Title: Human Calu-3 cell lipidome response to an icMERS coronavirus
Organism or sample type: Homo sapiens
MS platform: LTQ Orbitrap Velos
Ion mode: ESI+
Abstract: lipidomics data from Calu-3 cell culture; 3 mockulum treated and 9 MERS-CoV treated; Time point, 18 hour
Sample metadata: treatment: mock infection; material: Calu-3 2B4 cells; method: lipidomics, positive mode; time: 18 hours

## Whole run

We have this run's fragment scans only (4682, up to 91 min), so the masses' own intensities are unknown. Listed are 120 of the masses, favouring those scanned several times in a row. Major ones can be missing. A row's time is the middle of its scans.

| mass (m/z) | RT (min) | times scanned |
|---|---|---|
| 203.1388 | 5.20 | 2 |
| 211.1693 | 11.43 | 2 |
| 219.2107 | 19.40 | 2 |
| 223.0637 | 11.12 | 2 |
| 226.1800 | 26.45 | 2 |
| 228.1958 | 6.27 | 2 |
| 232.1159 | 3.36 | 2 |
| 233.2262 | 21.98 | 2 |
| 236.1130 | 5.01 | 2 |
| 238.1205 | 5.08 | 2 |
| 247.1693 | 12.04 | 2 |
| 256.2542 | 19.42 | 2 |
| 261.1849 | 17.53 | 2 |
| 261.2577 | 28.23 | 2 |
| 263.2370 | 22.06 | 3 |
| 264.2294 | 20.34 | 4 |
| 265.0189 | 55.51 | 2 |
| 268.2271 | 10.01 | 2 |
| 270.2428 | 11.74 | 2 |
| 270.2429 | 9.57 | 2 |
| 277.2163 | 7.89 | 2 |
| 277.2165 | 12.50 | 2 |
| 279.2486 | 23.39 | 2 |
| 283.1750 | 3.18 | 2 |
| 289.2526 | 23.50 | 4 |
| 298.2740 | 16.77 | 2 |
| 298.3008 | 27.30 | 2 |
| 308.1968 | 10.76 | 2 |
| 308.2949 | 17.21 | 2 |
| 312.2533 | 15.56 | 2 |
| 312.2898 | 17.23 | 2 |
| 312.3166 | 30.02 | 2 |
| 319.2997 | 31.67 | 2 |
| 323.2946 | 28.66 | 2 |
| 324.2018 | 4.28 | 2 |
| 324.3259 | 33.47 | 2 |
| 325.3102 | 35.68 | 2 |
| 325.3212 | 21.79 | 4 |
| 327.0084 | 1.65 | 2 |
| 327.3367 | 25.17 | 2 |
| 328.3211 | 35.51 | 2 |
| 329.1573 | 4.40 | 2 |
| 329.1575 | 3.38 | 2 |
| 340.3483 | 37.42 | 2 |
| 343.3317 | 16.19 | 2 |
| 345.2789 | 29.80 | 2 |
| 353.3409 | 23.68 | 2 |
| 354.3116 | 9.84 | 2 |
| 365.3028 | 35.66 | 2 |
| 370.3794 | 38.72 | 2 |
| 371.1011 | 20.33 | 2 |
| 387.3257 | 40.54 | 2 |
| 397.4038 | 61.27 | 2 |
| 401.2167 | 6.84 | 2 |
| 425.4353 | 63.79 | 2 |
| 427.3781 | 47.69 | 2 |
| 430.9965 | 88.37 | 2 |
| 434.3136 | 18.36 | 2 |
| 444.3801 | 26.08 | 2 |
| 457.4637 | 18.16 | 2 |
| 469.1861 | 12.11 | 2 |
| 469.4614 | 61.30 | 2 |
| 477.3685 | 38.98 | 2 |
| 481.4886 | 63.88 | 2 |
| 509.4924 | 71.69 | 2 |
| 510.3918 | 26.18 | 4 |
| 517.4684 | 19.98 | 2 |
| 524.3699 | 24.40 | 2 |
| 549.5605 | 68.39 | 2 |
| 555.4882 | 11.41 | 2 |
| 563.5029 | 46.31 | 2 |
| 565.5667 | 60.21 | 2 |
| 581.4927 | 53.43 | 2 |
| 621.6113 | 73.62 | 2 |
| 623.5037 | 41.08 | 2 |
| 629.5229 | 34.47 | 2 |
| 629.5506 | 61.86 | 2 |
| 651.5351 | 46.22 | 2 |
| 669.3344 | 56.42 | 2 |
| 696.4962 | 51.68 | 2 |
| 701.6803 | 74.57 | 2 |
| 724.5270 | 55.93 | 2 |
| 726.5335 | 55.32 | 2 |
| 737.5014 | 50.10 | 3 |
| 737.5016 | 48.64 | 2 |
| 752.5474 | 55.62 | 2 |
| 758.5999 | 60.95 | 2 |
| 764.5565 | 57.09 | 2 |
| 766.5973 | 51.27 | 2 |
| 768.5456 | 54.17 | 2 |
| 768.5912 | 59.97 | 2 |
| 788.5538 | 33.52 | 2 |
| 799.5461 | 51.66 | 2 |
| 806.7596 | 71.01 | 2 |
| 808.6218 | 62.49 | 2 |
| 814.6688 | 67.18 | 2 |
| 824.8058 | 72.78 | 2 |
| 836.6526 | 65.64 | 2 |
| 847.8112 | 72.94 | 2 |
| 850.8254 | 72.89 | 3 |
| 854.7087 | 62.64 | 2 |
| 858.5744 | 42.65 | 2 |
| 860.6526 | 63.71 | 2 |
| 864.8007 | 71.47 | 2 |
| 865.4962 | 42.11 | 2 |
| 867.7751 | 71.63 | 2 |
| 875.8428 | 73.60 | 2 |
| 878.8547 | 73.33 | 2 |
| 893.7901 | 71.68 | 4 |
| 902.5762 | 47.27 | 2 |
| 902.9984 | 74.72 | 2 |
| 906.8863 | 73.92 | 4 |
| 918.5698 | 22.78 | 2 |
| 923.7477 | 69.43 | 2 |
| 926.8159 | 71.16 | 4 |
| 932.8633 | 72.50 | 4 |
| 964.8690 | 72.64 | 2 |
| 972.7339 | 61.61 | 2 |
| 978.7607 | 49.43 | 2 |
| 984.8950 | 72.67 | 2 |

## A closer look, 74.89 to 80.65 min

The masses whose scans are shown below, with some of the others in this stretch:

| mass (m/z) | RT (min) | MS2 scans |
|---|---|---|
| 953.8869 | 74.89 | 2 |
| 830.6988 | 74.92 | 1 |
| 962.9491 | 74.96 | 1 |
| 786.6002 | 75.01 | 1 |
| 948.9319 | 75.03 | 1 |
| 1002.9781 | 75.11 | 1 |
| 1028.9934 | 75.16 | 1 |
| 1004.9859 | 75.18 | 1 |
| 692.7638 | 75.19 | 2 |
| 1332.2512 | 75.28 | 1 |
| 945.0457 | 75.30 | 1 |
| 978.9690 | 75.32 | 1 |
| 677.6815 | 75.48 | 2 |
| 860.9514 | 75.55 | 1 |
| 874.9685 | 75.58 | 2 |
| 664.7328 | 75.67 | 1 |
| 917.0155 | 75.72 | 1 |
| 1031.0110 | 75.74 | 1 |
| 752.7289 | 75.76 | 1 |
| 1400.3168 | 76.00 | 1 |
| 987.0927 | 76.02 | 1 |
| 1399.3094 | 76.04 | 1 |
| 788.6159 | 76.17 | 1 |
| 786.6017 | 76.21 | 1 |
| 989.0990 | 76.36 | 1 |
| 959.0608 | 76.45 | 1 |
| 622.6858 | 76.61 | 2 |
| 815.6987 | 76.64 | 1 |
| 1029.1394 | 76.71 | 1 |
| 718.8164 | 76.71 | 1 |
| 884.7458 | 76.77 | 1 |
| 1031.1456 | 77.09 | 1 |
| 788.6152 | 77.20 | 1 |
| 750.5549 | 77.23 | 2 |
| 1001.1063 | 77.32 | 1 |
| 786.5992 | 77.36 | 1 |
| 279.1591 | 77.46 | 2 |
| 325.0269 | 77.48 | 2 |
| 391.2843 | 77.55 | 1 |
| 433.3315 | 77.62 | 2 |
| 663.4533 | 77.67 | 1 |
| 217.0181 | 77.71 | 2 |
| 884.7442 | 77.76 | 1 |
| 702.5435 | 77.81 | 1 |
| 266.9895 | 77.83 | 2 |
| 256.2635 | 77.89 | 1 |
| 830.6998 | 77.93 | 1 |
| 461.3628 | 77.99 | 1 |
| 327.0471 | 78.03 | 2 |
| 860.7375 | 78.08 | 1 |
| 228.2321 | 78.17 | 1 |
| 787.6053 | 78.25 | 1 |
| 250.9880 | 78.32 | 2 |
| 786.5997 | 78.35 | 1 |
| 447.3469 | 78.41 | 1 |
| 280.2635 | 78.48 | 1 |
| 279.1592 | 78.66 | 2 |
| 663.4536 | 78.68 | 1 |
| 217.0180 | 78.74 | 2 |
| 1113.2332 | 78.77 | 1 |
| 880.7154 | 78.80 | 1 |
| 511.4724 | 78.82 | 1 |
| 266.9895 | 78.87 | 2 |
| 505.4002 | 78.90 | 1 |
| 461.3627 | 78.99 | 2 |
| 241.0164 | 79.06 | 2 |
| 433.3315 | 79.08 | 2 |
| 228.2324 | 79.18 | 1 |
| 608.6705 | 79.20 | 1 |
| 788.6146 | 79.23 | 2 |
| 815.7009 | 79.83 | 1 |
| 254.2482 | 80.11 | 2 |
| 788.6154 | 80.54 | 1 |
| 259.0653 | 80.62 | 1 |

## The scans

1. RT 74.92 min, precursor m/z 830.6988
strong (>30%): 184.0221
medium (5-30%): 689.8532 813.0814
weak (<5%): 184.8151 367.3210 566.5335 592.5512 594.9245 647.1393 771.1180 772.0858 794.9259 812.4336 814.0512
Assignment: Ion formula probably C48H97NO7P+. A better scan would help confirm this. Some main peaks are unassigned, so the spectrum may be mixed.

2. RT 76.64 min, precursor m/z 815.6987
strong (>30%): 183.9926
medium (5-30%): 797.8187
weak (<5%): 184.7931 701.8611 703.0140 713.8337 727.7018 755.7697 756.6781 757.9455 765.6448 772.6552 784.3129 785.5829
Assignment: Ion formula probably C47H96N2O6P+.
Peak formulas, by exact mass:
  183.9926: C7H5O4P+•

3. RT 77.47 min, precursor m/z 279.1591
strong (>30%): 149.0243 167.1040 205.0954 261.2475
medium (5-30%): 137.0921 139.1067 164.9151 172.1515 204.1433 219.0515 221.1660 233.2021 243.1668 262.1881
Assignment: Ion formula probably C16H23O4+. Some main peaks are unassigned, so the spectrum may be mixed.

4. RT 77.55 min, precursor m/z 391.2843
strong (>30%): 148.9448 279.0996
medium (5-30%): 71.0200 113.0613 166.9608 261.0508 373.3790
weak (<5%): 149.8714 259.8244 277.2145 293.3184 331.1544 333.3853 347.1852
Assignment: Ion formula probably C24H39O4+. A better scan would help confirm this. Some main peaks are unassigned, so the spectrum may be mixed.

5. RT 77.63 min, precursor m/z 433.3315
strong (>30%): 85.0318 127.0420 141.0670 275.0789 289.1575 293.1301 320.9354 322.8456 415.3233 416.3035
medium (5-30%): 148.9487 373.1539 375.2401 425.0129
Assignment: Ion formula probably C27H45O4+. A better scan would help confirm this. Some main peaks are unassigned, so the spectrum may be mixed.

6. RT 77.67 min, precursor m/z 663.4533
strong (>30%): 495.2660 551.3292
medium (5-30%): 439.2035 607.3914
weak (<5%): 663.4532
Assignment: [M+H]+ of C42H63O4P; best candidate, uncertain: Tris(2,4-di-tert-butylphenyl)phosphate, CC(C)(C)c1ccc(OP(=O)(Oc2ccc(C(C)(C)C)cc2C(C)(C)C)Oc2ccc(C(C)(C)C)cc2C(C)(C)C)c(C(C)(C)C)c1.
Peak formulas, by exact mass:
  439.2035: C26H32O4P+
  495.2660: C30H40O4P+
  551.3292: C34H48O4P+
  607.3914: C38H56O4P+ (C4H8 lost)
  663.4532: C42H64O4P+ (precursor)
Chance of each structure for C42H63O4P [M+H]+:
  Tris(2,4-di-tert-butylphenyl)phosphate, CC(C)(C)c1ccc(OP(=O)(Oc2ccc(C(C)(C)C)cc2C(C)(C)C)Oc2ccc(C(C)(C)C)cc2C(C)(C)C)c(C(C)(C)C)c1 (0.54)
  tris(3,5-ditert-butylphenyl) phosphate, CC(C)(C)c1cc(OP(=O)(Oc2cc(C(C)(C)C)cc(C(C)(C)C)c2)Oc2cc(C(C)(C)C)cc(C(C)(C)C)c2)cc(C(C)(C)C)c1 (0.04)
  not listed (0.42)

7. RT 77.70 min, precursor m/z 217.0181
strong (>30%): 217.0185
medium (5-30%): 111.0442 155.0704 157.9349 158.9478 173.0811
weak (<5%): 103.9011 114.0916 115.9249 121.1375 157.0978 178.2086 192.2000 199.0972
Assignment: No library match. Formula: undetermined. Low-mass fragments fit 111.0442 C6H7O2+.

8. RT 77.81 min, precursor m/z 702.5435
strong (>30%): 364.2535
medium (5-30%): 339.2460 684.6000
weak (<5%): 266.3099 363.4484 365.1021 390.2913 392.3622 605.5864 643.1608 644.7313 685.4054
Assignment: Probably PE 34:0, C39H78NO8P, as [M+H-H2O]+.

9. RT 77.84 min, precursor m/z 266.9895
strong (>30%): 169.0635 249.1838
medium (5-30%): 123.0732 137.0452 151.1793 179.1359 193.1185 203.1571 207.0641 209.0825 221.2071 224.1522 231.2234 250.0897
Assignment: Reads as inorganic or metal-containing ion. A better scan would help confirm this.

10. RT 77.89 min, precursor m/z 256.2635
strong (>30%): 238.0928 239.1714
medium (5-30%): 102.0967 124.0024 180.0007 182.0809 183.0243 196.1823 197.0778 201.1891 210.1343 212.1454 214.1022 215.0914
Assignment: Ion formula probably C16H34NO+.

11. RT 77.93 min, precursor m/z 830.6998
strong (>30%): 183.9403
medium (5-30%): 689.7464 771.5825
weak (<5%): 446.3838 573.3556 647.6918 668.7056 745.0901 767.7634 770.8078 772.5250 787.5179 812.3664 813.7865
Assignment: Ion formula probably C48H97NO7P+. A better scan would help confirm this. Some main peaks are unassigned, so the spectrum may be mixed.

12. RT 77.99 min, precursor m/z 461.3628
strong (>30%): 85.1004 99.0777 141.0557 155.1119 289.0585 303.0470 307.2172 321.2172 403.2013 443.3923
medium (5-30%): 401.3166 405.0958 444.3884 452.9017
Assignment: Ion formula probably C29H49O4+. A better scan would help confirm this. Some main peaks are unassigned, so the spectrum may be mixed.

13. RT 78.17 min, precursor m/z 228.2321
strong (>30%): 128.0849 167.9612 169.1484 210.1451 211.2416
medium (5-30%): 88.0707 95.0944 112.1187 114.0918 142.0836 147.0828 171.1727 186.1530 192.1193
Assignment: Ion formula probably C14H30NO+. Some main peaks are unassigned, so the spectrum may be mixed.

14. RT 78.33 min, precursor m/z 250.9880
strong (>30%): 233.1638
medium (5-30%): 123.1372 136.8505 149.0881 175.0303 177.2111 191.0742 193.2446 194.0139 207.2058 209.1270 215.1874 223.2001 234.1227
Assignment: Reads as inorganic or metal-containing ion. A better scan would help confirm this.

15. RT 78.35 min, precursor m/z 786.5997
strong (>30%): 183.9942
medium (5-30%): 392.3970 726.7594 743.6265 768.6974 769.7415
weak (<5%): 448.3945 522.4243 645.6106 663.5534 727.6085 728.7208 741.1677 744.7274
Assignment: Ion formula probably C44H85NO8P+. Likely class: Glycerophospholipids.

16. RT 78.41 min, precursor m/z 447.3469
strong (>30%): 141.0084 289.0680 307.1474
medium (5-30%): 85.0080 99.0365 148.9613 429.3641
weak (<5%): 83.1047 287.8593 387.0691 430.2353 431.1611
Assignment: Ion formula probably C28H47O4+. A better scan would help confirm this. Some main peaks are unassigned, so the spectrum may be mixed.

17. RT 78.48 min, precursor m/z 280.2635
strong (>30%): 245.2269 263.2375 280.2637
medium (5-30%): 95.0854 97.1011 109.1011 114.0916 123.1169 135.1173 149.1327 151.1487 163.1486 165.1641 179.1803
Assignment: Probably FA 18:2 amide, C18H33NO, as [M+H]+.
Peak formulas, by exact mass:
  95.0854: C7H11+
  97.1011: C7H13+
  109.1011: C8H13+
  114.0916: C6H12NO+
  123.1169: C9H15+
  135.1173: C10H15+
  149.1327: C11H17+
  151.1487: C11H19+
  163.1486: C12H19+
  165.1641: C12H21+
  179.1803: C13H23+
  245.2269: C18H29+ (H2O + NH3 lost)
  263.2375: C18H31O+ (NH3 lost)
  280.2637: C18H34NO+ (precursor)

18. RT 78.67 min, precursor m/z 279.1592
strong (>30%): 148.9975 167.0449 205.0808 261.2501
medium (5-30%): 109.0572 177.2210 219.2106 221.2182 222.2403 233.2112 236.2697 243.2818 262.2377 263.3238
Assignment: Ion formula C16H23O4+; adduct and structure open. A better scan would help confirm this. Some main peaks are unassigned, so the spectrum may be mixed.

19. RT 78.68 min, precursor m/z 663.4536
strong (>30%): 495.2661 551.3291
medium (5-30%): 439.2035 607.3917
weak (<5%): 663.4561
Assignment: [M+H]+ of C42H63O4P; best candidate, uncertain: Tris(2,4-di-tert-butylphenyl)phosphate, CC(C)(C)c1ccc(OP(=O)(Oc2ccc(C(C)(C)C)cc2C(C)(C)C)Oc2ccc(C(C)(C)C)cc2C(C)(C)C)c(C(C)(C)C)c1. Likely class: Organic phosphoric acids and derivatives.
Peak formulas, by exact mass:
  439.2035: C26H32O4P+
  495.2661: C30H40O4P+
  551.3291: C34H48O4P+
  607.3917: C38H56O4P+ (C4H8 lost)
  663.4561: C42H64O4P+ (precursor)
Chance of each structure for C42H63O4P [M+H]+:
  Tris(2,4-di-tert-butylphenyl)phosphate, CC(C)(C)c1ccc(OP(=O)(Oc2ccc(C(C)(C)C)cc2C(C)(C)C)Oc2ccc(C(C)(C)C)cc2C(C)(C)C)c(C(C)(C)C)c1 (0.54)
  tris(3,5-ditert-butylphenyl) phosphate, CC(C)(C)c1cc(OP(=O)(Oc2cc(C(C)(C)C)cc(C(C)(C)C)c2)Oc2cc(C(C)(C)C)cc(C(C)(C)C)c2)cc(C(C)(C)C)c1 (0.04)
  not listed (0.42)

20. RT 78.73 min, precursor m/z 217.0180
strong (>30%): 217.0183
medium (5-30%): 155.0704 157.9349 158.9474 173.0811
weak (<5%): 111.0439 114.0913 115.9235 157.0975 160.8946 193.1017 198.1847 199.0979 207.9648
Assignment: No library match. Formula: undetermined. Low-mass fragments fit 111.0439 C6H7O2+.

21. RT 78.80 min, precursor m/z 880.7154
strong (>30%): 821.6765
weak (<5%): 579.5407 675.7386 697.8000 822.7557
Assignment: Ion C52H99NO7P+, likely [M+H-H2O]+ of C52H100NO8P; structure open. Likely class: Glycerophospholipids.
Peak formulas, by exact mass:
  821.6765: C50H94O6P+ (C2H5NO lost)

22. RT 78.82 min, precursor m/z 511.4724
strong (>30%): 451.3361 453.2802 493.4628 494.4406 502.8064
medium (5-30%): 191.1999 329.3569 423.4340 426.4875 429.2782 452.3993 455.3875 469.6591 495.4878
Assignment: Ion formula probably C32H63O4+.

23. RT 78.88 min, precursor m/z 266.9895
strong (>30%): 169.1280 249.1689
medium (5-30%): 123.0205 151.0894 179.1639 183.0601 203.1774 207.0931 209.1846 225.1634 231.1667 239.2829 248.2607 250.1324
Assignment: Reads as inorganic or metal-containing ion. A better scan would help confirm this.

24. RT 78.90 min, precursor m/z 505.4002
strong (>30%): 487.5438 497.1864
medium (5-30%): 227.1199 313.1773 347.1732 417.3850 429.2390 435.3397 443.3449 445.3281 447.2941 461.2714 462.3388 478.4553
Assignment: Ion formula probably C30H53N2O4+. A better scan would help confirm this.

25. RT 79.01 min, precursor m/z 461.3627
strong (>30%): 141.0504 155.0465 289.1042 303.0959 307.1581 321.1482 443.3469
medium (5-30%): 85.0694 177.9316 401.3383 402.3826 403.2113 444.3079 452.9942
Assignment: Ion formula probably C29H49O4+. A better scan would help confirm this. Some main peaks are unassigned, so the spectrum may be mixed.

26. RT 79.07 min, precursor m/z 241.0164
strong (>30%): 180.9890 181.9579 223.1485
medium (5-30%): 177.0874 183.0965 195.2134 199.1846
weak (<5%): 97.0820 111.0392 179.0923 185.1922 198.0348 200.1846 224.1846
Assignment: Reads as inorganic or metal-containing ion. A better scan would help confirm this.

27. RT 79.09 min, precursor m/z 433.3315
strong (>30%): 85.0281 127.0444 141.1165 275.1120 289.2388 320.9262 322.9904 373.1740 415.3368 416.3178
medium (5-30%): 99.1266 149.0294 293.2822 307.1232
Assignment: Ion formula probably C27H45O4+. Some main peaks are unassigned, so the spectrum may be mixed.

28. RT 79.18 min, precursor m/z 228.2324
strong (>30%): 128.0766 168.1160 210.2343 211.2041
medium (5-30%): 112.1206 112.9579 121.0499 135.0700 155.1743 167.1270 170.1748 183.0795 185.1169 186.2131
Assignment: Ion formula probably C14H30NO+. Some main peaks are unassigned, so the spectrum may be mixed.

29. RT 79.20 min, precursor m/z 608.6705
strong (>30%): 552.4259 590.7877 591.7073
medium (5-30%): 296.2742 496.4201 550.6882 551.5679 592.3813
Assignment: Reads as inorganic or metal-containing ion.

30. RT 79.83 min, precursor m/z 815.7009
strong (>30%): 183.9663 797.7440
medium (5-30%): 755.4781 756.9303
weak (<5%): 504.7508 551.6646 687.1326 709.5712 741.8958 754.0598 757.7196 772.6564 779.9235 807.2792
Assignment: Ion formula probably C47H96N2O6P+.

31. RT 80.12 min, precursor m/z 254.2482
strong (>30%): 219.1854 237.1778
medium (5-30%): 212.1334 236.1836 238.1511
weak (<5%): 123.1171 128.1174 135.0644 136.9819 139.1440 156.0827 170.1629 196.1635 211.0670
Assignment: Ion formula C16H32NO+; adduct and structure open. A better scan would help confirm this. Some main peaks are unassigned, so the spectrum may be mixed.

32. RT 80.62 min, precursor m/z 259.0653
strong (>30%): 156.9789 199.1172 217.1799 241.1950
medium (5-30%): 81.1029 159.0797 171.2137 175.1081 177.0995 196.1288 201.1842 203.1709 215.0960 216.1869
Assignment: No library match. Formula: undetermined.

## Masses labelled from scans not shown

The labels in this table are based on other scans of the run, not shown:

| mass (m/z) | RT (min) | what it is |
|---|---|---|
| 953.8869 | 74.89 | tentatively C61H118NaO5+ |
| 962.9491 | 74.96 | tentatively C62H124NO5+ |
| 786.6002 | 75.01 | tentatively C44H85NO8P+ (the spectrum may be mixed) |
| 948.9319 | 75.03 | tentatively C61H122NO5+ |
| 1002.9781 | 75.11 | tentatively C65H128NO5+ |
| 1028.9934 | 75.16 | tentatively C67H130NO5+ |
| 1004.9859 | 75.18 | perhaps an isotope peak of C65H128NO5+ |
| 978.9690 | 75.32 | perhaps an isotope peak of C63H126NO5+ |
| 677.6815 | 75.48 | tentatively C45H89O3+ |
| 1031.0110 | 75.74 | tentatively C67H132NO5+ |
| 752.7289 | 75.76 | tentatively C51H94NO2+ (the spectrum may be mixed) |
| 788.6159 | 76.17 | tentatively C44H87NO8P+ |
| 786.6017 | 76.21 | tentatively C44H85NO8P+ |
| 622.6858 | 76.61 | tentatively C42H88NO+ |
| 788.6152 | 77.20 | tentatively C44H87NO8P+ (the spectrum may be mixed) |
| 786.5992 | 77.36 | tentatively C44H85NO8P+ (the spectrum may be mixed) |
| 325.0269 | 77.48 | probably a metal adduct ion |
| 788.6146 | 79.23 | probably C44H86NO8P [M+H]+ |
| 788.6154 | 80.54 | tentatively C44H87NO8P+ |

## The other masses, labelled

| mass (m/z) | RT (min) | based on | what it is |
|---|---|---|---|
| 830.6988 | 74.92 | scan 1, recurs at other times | tentatively C48H97NO7P+ (the spectrum may be mixed) (perhaps background, or a peak's tail) |
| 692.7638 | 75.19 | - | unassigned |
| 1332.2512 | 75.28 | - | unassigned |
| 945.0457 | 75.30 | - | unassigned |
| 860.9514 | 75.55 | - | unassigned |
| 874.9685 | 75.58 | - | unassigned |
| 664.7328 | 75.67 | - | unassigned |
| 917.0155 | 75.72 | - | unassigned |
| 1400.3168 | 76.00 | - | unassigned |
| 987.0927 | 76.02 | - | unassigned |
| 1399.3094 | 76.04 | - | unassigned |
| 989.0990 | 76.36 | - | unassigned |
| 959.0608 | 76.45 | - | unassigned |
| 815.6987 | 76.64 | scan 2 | tentatively C47H96N2O6P+ |
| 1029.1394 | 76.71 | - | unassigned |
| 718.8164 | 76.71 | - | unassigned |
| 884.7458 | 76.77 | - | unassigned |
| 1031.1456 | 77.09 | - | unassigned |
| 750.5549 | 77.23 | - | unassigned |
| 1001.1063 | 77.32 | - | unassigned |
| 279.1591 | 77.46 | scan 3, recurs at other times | tentatively C16H23O4+ (the spectrum may be mixed) (perhaps background, or a peak's tail) |
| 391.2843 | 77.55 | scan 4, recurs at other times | tentatively C24H39O4+ (the spectrum may be mixed) (perhaps background, or a peak's tail) |
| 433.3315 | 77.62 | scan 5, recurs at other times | tentatively C27H45O4+ (the spectrum may be mixed) (perhaps background, or a peak's tail) |
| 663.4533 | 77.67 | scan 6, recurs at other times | tentatively Tris(2,4-di-tert-butylphenyl)phosphate, C42H63O4P [M+H]+, usually a lab contaminant (perhaps background, or a peak's tail) |
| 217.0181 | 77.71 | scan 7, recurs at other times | unassigned (perhaps background, or a peak's tail) |
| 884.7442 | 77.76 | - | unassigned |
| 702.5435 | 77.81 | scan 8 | likely PE 34:0, C39H78NO8P [M+H-H2O]+ |
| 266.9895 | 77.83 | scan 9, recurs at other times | probably an inorganic or metal-containing ion (perhaps background, or a peak's tail) |
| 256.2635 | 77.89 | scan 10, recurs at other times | tentatively C16H34NO+ (perhaps background, or a peak's tail) |
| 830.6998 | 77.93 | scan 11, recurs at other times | tentatively C48H97NO7P+ (the spectrum may be mixed) (perhaps background, or a peak's tail) |
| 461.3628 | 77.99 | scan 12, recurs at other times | tentatively C29H49O4+ (the spectrum may be mixed) (perhaps background, or a peak's tail) |
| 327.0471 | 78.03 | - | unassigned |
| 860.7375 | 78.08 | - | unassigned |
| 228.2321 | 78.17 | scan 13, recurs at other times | tentatively C14H30NO+ (the spectrum may be mixed) (perhaps background, or a peak's tail) |
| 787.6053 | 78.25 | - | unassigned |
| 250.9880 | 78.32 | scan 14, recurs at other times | probably an inorganic or metal-containing ion (perhaps background, or a peak's tail) |
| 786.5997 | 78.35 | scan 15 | tentatively C44H85NO8P+ |
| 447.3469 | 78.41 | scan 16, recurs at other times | tentatively C28H47O4+ (the spectrum may be mixed) (perhaps background, or a peak's tail) |
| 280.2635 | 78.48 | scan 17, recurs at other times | likely FA 18:2 amide, C18H33NO [M+H]+ (perhaps background, or a peak's tail) |
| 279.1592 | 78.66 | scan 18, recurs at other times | probably C16H23O4+ (the spectrum may be mixed) (perhaps background, or a peak's tail) |
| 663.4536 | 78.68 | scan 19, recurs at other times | tentatively Tris(2,4-di-tert-butylphenyl)phosphate, C42H63O4P [M+H]+, usually a lab contaminant (perhaps background, or a peak's tail) |
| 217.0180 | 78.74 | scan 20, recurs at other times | unassigned (perhaps background, or a peak's tail) |
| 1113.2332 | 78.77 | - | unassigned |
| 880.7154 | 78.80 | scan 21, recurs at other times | probably C52H100NO8P [M+H-H2O]+ (perhaps background, or a peak's tail) |
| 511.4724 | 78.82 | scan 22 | tentatively C32H63O4+ |
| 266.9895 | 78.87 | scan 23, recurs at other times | probably an inorganic or metal-containing ion (perhaps background, or a peak's tail) |
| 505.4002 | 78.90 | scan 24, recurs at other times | tentatively C30H53N2O4+ (perhaps background, or a peak's tail) |
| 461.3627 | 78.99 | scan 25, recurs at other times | tentatively C29H49O4+ (the spectrum may be mixed) (perhaps background, or a peak's tail) |
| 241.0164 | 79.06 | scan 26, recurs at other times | probably an inorganic or metal-containing ion (perhaps background, or a peak's tail) |
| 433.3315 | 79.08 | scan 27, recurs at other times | tentatively C27H45O4+ (the spectrum may be mixed) (perhaps background, or a peak's tail) |
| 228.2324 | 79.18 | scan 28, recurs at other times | tentatively C14H30NO+ (the spectrum may be mixed) (perhaps background, or a peak's tail) |
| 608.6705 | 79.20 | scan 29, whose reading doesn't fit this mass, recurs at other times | unassigned (perhaps background, or a peak's tail) |
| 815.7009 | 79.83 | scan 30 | tentatively C47H96N2O6P+ |
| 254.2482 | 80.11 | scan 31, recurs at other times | probably C16H32NO+ (the spectrum may be mixed) (perhaps background, or a peak's tail) |
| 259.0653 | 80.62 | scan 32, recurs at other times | unassigned (perhaps background, or a peak's tail) |